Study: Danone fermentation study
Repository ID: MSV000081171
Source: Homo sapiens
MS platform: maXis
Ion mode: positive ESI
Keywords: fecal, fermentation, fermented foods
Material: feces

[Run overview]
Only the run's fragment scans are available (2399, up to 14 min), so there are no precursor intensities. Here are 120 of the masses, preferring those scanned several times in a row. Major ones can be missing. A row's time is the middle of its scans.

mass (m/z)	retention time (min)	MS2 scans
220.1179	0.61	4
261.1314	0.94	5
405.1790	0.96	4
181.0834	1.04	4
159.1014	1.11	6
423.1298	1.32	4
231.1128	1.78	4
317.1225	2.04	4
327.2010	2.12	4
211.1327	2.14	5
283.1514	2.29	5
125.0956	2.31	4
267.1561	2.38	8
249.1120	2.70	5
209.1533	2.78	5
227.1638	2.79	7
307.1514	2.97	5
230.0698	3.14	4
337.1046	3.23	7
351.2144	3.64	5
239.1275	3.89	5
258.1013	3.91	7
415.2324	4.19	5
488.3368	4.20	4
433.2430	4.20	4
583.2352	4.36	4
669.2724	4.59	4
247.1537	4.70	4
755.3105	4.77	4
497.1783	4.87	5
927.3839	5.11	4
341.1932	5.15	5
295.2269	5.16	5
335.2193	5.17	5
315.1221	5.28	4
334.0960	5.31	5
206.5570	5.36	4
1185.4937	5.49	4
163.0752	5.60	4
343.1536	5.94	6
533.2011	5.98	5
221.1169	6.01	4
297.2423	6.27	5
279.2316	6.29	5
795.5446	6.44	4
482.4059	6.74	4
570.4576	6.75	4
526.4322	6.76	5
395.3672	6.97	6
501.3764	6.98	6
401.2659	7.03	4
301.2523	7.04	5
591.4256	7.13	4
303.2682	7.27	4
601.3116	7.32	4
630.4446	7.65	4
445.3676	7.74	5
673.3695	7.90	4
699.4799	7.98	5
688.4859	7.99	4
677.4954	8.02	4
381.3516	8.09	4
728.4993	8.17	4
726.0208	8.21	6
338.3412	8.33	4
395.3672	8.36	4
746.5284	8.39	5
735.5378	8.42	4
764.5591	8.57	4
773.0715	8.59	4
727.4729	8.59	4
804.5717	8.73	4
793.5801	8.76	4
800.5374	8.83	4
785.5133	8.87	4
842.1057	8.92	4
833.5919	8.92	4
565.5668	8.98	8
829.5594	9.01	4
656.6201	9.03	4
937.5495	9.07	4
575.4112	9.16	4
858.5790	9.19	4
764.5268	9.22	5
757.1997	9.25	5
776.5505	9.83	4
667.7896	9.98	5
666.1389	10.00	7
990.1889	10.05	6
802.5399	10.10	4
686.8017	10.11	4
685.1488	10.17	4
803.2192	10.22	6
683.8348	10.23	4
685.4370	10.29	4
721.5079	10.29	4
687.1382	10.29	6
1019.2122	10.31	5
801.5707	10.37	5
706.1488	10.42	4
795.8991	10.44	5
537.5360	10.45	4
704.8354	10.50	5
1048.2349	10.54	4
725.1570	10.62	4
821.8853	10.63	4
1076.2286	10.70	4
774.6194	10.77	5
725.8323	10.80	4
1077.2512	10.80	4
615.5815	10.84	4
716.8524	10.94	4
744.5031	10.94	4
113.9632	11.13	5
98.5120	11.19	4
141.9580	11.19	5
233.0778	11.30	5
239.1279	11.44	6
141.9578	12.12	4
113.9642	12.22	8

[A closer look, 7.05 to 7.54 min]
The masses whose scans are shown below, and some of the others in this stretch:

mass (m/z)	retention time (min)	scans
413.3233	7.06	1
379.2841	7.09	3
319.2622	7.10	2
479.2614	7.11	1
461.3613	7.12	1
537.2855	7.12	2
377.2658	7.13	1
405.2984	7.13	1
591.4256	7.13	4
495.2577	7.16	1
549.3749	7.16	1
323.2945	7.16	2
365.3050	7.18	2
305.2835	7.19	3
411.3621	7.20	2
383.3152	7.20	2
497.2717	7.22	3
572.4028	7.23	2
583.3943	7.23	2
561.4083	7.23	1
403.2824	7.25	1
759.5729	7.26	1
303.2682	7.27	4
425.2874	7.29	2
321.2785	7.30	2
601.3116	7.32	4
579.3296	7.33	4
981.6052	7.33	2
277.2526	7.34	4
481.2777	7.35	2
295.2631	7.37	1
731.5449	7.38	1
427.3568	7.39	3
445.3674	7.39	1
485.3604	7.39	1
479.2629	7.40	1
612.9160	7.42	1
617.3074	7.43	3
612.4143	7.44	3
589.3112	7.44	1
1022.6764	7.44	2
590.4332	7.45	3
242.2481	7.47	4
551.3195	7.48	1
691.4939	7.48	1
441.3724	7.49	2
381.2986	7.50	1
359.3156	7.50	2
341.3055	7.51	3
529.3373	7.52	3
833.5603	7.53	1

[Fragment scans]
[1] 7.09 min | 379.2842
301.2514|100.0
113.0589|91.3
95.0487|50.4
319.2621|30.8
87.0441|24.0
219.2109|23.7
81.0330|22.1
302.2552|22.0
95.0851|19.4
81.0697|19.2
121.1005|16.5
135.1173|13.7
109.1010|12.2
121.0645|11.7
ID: [M+H]+ of C23H38O4; a weak lead is Persenone A, CCCCCC=CCC=CCCCCCC=CC(=O)CC(O)COC(C)=O or something close to it. Confidence 0.52.
Assigned peaks:
  319.2621 = C21H35O2+
  301.2514 = C21H33O+
  219.2109 = C16H27+
  135.1173 = C10H15+
  121.1005 = C9H13+
  121.0645 = C8H9O+
  113.0589 = C6H9O2+
  109.1010 = C8H13+
  95.0851 = C7H11+
  95.0487 = C6H7O+
  87.0441 = C4H7O2+
  81.0697 = C6H9+
  81.0330 = C5H5O+

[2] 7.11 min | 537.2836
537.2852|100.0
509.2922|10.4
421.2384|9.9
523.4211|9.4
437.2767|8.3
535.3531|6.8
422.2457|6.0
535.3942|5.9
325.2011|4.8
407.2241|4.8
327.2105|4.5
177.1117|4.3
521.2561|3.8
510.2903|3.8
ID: Best ion formula, uncertain: C33H37N4O3+. A better scan would help confirm this.

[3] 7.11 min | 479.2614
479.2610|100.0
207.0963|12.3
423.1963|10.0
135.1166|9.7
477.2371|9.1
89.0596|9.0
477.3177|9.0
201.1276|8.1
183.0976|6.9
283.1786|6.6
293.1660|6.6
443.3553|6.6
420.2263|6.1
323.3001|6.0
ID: Best ion formula, uncertain: C24H40NaO8+. A better scan would help confirm this.

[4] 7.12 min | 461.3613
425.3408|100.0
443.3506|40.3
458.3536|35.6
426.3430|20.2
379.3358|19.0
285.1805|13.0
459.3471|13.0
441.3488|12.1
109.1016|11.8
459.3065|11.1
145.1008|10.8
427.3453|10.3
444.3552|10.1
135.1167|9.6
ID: Ion formula C29H49O4+; adduct and structure open. Confidence 0.97.
Assigned peaks:
  443.3506 = C29H47O3+
  425.3408 = C29H45O2+
  379.3358 = C28H43+
  145.1008 = C11H13+
  135.1167 = C10H15+
  109.1016 = C8H13+

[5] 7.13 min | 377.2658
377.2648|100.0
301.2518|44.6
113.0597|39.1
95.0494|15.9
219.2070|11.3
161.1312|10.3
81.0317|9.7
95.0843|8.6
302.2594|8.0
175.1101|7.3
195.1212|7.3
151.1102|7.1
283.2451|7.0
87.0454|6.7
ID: Best ion formula, uncertain: C21H38NaO4+. Confidence 0.69.
Assigned peaks:
  302.2594 = C21H34O+•
  301.2518 = C21H33O+
  175.1101 = C10H16NaO+
  113.0597 = C6H9O2+
  95.0494 = C6H7O+
  81.0317 = C3H6NaO+
Ranked candidates for C21H38O4 [M+Na]+:
  CCCCCC(C)(O)CCC1CCC(=O)C1CCCCCCC(=O)O 0.07
  COC(=O)CC(C)CCC1(C)C(C)CCC2(C)C1CCC(O)C2(C)O 0.03
  other 0.90

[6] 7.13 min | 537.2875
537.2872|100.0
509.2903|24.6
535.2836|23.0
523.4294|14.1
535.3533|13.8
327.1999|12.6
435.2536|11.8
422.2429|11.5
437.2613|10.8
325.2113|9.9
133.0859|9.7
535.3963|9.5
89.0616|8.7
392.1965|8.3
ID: Best ion formula, uncertain: C33H37N4O3+. A better scan would help confirm this.

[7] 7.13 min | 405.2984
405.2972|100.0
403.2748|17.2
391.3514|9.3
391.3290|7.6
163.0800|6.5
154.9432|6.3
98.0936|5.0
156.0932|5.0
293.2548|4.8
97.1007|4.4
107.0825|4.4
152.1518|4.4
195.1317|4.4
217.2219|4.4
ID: Ion formula C23H42NaO4+; adduct and structure open. This ion alone may not settle the call.

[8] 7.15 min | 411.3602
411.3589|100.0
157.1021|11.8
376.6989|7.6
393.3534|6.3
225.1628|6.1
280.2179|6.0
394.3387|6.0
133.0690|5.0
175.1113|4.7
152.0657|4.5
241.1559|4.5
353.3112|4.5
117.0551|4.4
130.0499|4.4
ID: Best ion formula, uncertain: C29H47O+. A better scan would help confirm this.

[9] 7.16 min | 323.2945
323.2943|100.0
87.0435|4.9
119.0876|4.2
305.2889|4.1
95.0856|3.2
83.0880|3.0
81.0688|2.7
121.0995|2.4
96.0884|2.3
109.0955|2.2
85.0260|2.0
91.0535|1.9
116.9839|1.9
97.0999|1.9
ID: Ion formula C21H39O2+; adduct and structure open.

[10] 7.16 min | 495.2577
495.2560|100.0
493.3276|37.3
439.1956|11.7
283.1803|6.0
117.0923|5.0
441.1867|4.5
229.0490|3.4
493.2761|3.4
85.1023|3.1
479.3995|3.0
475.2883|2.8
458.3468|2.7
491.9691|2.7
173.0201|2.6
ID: Losses from the precursor: C4H8 to 439.1956.

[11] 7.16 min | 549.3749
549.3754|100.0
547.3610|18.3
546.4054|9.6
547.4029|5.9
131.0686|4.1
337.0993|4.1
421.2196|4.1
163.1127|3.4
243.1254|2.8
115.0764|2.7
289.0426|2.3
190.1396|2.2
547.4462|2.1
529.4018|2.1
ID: Best ion formula, uncertain: C32H53O7+. A better scan would help confirm this.

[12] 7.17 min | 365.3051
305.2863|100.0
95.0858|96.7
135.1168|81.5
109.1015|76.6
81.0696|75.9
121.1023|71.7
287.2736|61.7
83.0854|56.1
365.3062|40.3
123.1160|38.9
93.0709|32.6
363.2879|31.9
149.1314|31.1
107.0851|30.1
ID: Ion formula C23H41O3+; adduct and structure open. Confidence 1.00.
Assigned peaks:
  365.3062 = precursor
  287.2736 = C21H35+
  149.1314 = C11H17+
  135.1168 = C10H15+
  123.1160 = C9H15+
  109.1015 = C8H13+
  107.0851 = C8H11+
  95.0858 = C7H11+
  83.0854 = C6H11+
  81.0696 = C6H9+

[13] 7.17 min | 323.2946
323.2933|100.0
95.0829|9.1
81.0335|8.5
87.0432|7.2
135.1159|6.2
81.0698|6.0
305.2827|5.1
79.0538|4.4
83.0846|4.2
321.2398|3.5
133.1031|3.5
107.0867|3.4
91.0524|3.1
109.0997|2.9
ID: Ion formula C21H39O2+; adduct and structure open.

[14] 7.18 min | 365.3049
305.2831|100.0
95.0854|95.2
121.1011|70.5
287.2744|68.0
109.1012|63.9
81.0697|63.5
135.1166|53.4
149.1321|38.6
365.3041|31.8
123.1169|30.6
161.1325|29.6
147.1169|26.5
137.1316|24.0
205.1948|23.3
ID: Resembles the [M+H-H2O]+ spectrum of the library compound (CC(=O)OCCC(C)CCC1C(C)(O)CCC2C(C)(C)CCCC21C, m/z 335.2945); the precursor differs by +CH2O. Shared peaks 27, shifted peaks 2. That gives C23H41O3+. The formula is firmer than the structure.
Assigned peaks:
  365.3041 = precursor
  305.2831 = C21H37O+
  205.1948 = C15H25+
  149.1321 = C11H17+
  137.1316 = C10H17+
  135.1166 = C10H15+
  123.1169 = C9H15+
  121.1011 = C9H13+
  109.1012 = C8H13+
  95.0854 = C7H11+
  81.0697 = C6H9+

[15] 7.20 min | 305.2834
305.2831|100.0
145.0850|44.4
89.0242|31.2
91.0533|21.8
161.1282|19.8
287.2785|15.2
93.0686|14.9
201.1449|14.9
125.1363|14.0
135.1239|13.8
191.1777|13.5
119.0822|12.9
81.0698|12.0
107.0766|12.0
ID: Ion formula C21H37O+; adduct and structure open. A better scan would help confirm this.

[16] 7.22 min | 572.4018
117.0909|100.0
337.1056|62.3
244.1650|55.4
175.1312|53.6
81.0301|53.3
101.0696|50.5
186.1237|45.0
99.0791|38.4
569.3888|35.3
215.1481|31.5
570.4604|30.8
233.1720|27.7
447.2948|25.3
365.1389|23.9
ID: Small ions: 117.0909 C6H13O2+.

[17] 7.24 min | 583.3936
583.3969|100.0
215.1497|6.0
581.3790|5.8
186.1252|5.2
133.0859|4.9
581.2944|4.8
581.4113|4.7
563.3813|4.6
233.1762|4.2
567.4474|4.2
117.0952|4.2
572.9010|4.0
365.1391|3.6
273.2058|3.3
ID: Best ion formula, uncertain: C34H56NaO6+. This ion alone may not settle the call.

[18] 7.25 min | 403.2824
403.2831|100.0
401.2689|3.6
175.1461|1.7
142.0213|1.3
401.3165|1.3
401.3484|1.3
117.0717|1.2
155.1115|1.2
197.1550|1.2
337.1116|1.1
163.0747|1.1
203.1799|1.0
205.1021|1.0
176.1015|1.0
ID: Best ion formula, uncertain: C23H40NaO4+. A better scan would help confirm this.

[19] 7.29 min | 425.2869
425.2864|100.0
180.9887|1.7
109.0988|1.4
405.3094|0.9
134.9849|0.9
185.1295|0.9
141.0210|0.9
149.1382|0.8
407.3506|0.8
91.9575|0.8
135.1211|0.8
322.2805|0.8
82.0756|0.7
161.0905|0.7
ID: Best ion formula, uncertain: C22H42NaO6+.

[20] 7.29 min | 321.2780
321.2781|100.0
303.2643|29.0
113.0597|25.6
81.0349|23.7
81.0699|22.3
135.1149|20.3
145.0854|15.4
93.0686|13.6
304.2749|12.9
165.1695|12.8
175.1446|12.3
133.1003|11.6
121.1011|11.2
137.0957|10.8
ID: Ion formula C21H37O2+; adduct and structure open. A better scan would help confirm this.

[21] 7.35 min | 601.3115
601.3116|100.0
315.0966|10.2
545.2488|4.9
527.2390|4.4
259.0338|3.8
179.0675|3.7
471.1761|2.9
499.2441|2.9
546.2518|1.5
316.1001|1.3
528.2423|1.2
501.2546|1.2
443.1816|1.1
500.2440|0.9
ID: Likely formula C28H51O10P ([M+Na]+, ion C28H51NaO10P+). Confidence 0.84.
Assigned peaks:
  601.3116 = precursor
  545.2488 = C24H43NaO10P+
  527.2390 = C24H41NaO9P+
  471.1761 = C20H33NaO9P+
  443.1816 = C19H33NaO8P+
  315.0966 = C12H21NaO6P+
  259.0338 = C8H13NaO6P+
  179.0675 = C8H12NaO3+

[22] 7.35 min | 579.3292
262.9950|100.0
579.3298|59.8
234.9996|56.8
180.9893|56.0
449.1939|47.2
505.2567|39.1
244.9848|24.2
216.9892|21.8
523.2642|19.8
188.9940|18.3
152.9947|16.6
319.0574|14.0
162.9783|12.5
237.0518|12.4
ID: Elutes with scan 21, and the two masses fit one molecule, C28H51O10P, as [M+Na]+ there and [M+H]+ here. The ion is then C28H52O10P+.
Assigned peaks:
  579.3298 = precursor
  523.2642 = C24H44O10P+
  505.2567 = C24H42O9P+
  449.1939 = C20H34O9P+
  262.9950 = C8H8O8P+
  244.9848 = C8H6O7P+
  237.0518 = C8H14O6P+
  234.9996 = C7H8O7P+
  216.9892 = C7H6O6P+
  188.9940 = C6H6O5P+
  180.9893 = C4H6O6P+
  162.9783 = C4H4O5P+
  152.9947 = C3H6O5P+

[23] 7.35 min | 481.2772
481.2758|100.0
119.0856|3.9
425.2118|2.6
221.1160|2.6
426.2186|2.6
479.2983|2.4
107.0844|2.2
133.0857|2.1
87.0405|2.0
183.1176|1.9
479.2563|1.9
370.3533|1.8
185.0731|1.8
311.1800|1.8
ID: Best ion formula, uncertain: C24H42NaO8+. This ion alone may not settle the call.

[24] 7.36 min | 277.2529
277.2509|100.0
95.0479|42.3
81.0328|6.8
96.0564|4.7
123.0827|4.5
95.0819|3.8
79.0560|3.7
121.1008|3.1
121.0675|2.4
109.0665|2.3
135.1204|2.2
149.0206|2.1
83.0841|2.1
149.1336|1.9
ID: Best ion formula, uncertain: C19H33O+. A better scan would help confirm this.

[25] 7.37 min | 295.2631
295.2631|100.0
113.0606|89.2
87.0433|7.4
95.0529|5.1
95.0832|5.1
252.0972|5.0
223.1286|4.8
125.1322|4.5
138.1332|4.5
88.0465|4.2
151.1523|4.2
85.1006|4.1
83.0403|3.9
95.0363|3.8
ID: Best ion formula, uncertain: C19H35O2+.

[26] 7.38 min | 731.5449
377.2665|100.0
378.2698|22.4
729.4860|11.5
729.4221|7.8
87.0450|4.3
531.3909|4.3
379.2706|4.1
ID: Best ion formula, uncertain: C42H76NaO8+. A better scan would help confirm this. Confidence 0.69.
Assigned peaks:
  531.3909 = C29H55O8+

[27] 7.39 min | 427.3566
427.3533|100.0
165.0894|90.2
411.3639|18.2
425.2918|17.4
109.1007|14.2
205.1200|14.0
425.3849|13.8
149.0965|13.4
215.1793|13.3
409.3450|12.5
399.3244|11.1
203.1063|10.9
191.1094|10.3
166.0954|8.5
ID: Losses from the precursor: H2O to 409.3450, C2H4 to 399.3244. Small ions: 149.0965 C10H13O+, 109.1007 C8H13+.

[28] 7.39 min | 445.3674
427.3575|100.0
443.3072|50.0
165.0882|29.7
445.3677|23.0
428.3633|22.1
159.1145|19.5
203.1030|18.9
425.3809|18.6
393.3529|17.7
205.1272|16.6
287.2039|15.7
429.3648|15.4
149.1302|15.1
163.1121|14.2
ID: Ion formula C29H49O3+; adduct and structure open.

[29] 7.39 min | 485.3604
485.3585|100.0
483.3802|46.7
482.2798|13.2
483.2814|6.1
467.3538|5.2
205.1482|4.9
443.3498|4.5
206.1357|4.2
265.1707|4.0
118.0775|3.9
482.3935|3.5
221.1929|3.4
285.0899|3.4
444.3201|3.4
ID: No confident match or formula.

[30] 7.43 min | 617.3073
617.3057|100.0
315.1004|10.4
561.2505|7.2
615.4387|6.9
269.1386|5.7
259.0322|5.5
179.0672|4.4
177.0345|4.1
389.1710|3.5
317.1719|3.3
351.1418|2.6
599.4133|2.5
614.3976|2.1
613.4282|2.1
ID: Not annotated.

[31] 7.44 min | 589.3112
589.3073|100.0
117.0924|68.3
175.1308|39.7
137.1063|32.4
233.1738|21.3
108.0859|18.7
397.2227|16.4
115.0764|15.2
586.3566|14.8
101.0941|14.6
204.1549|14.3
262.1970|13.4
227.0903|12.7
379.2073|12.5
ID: Small ions: 137.1063 C8H13N2+.

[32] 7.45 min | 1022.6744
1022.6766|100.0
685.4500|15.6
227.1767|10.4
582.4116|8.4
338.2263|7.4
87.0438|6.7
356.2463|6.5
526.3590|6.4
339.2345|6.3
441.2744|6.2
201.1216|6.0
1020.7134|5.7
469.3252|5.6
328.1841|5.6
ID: [M+H]+ of C52H91N7O13; probably Surfactin B, CC(C)CCCCCCCCC1CC(=O)NC(CCC(=O)O)C(=O)NC(CC(C)C)C(=O)NC(CC(C)C)C(=O)NC(C(C)C)C(=O)NC(CC(=O)O)C(=O)NC(CC(C)C)C(=O)NC(CC(C)C)C(=O)O1 or a near isomer. Confidence 0.75. Likely class: Peptidomimetics.
Assigned peaks:
  1022.6766 = precursor
  356.2463 = C22H32N2O2+•
  339.2345 = C12H31N6O5+
  87.0438 = C4H7O2+
Ranked candidates for C52H91N7O13 [M+H]+:
  Surfactin B, CC(C)CCCCCCCCC1CC(=O)NC(CCC(=O)O)C(=O)NC(CC(C)C)C(=O)NC(CC(C)C)C(=O)NC(C(C)C)C(=O)NC(CC(=O)O)C(=O)NC(CC(C)C)C(=O)NC(CC(C)C)C(=O)O1 0.43
  Surfactin, CCCCCCCCCCCC1CC(=O)NC(CCC(=O)O)C(=O)NC(CC(C)C)C(=O)NC(CC(C)C)C(=O)NC(C(C)C)C(=O)NC(CC(=O)O)C(=O)NC(CC(C)C)C(=O)NC(CC(C)C)C(=O)O1 0.22
  other 0.35

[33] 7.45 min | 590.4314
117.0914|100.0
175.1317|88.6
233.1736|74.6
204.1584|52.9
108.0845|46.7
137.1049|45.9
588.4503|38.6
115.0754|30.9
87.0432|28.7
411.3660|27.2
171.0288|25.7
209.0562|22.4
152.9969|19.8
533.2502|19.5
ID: Small ions: 117.0914 C6H13O2+, 115.0754 C6H11O2+, 87.0432 C4H7O2+.

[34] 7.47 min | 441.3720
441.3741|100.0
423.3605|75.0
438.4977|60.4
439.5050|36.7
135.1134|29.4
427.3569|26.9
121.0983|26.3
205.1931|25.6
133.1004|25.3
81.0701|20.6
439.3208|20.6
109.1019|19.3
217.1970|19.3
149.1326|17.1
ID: Ion formula C30H49O2+; adduct and structure open.

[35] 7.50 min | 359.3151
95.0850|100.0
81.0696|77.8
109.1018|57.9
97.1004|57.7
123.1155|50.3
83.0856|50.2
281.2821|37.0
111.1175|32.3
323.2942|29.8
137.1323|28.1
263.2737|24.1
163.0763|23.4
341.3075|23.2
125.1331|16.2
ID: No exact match. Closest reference: 2,4-dihydroxyheptadecyl acetate, CCCCCCCCCCCCCC(O)CC(O)COC(C)=O ([M+H]+ 331.2843), shifted by +28.0313 (+C2H4). (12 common, 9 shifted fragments) Formula C21H42O4, [M+H]+. Treat the relationship as a lead only.
Assigned peaks:
  281.2821 = C19H37O+
  263.2737 = C19H35+
  137.1323 = C10H17+
  125.1331 = C9H17+
  111.1175 = C8H15+
  109.1018 = C8H13+
  97.1004 = C7H13+
  95.0850 = C7H11+
  83.0856 = C6H11+
  81.0696 = C6H9+

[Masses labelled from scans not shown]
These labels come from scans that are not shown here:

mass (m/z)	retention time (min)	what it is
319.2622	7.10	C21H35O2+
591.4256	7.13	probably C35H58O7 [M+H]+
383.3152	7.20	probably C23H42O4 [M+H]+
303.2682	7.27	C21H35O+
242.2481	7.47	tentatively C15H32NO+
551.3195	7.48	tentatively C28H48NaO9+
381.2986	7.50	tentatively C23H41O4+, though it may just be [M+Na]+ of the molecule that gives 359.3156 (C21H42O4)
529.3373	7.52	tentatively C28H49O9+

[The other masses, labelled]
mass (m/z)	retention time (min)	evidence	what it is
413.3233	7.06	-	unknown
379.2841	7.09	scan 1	tentatively Persenone A or an isomer, C23H38O4 [M+H]+
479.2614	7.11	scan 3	tentatively C24H40NaO8+
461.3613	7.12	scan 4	C29H49O4+
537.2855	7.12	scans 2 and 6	tentatively C33H37N4O3+
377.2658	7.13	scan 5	tentatively C21H38NaO4+
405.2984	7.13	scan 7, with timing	probably [M+Na]+ of the molecule that gives 383.3152 (C23H42O4)
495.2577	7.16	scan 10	unknown
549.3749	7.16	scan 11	tentatively C32H53O7+
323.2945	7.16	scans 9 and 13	probably C21H39O2+
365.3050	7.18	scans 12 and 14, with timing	probably [M+H-H2O]+ of the molecule that gives 383.3152 (C23H42O4)
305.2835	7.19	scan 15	probably C21H37O+
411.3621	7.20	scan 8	tentatively C29H47O+
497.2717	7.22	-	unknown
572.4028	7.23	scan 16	unknown
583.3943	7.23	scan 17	tentatively C34H56NaO6+
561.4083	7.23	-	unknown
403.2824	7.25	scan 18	tentatively C23H40NaO4+
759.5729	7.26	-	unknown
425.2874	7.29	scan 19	tentatively C22H42NaO6+
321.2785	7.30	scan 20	probably C21H37O2+
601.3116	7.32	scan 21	probably C28H51O10P [M+Na]+
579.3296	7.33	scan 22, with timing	probably [M+H]+ of the molecule that gives 601.3116 (C28H51O10P)
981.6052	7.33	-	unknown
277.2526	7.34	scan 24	tentatively C19H33O+
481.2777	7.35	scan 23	tentatively C24H42NaO8+
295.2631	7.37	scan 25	tentatively C19H35O2+
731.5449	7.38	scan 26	tentatively C42H76NaO8+
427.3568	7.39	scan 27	unknown
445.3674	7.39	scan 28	probably C29H49O3+
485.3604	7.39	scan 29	unknown
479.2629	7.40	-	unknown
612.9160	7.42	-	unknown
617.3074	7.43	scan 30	unknown
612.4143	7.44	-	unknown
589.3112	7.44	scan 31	unknown
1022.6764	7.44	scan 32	likely Surfactin B or an isomer, C52H91N7O13 [M+H]+
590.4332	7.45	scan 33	unknown
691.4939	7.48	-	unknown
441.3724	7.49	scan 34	probably C30H49O2+
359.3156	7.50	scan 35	probably C21H42O4 [M+H]+
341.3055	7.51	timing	probably [M+H-H2O]+ of the molecule that gives 359.3156 (C21H42O4)
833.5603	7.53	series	probably an ethoxylated polymer, in a series with steps of C2H4O

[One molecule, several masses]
- At 7.20 min, 3 masses probably come from one molecule, C23H42O4: 383.3152 [M+H]+, 405.2984 [M+Na]+ and 365.3050 [M+H-H2O]+.
- At 7.32 min, 2 masses probably come from one molecule, C28H51O10P: 601.3116 [M+Na]+ and 579.3296 [M+H]+.
- At 7.50 min, 2 masses probably come from one molecule, C21H42O4: 359.3156 [M+H]+ and 341.3055 [M+H-H2O]+.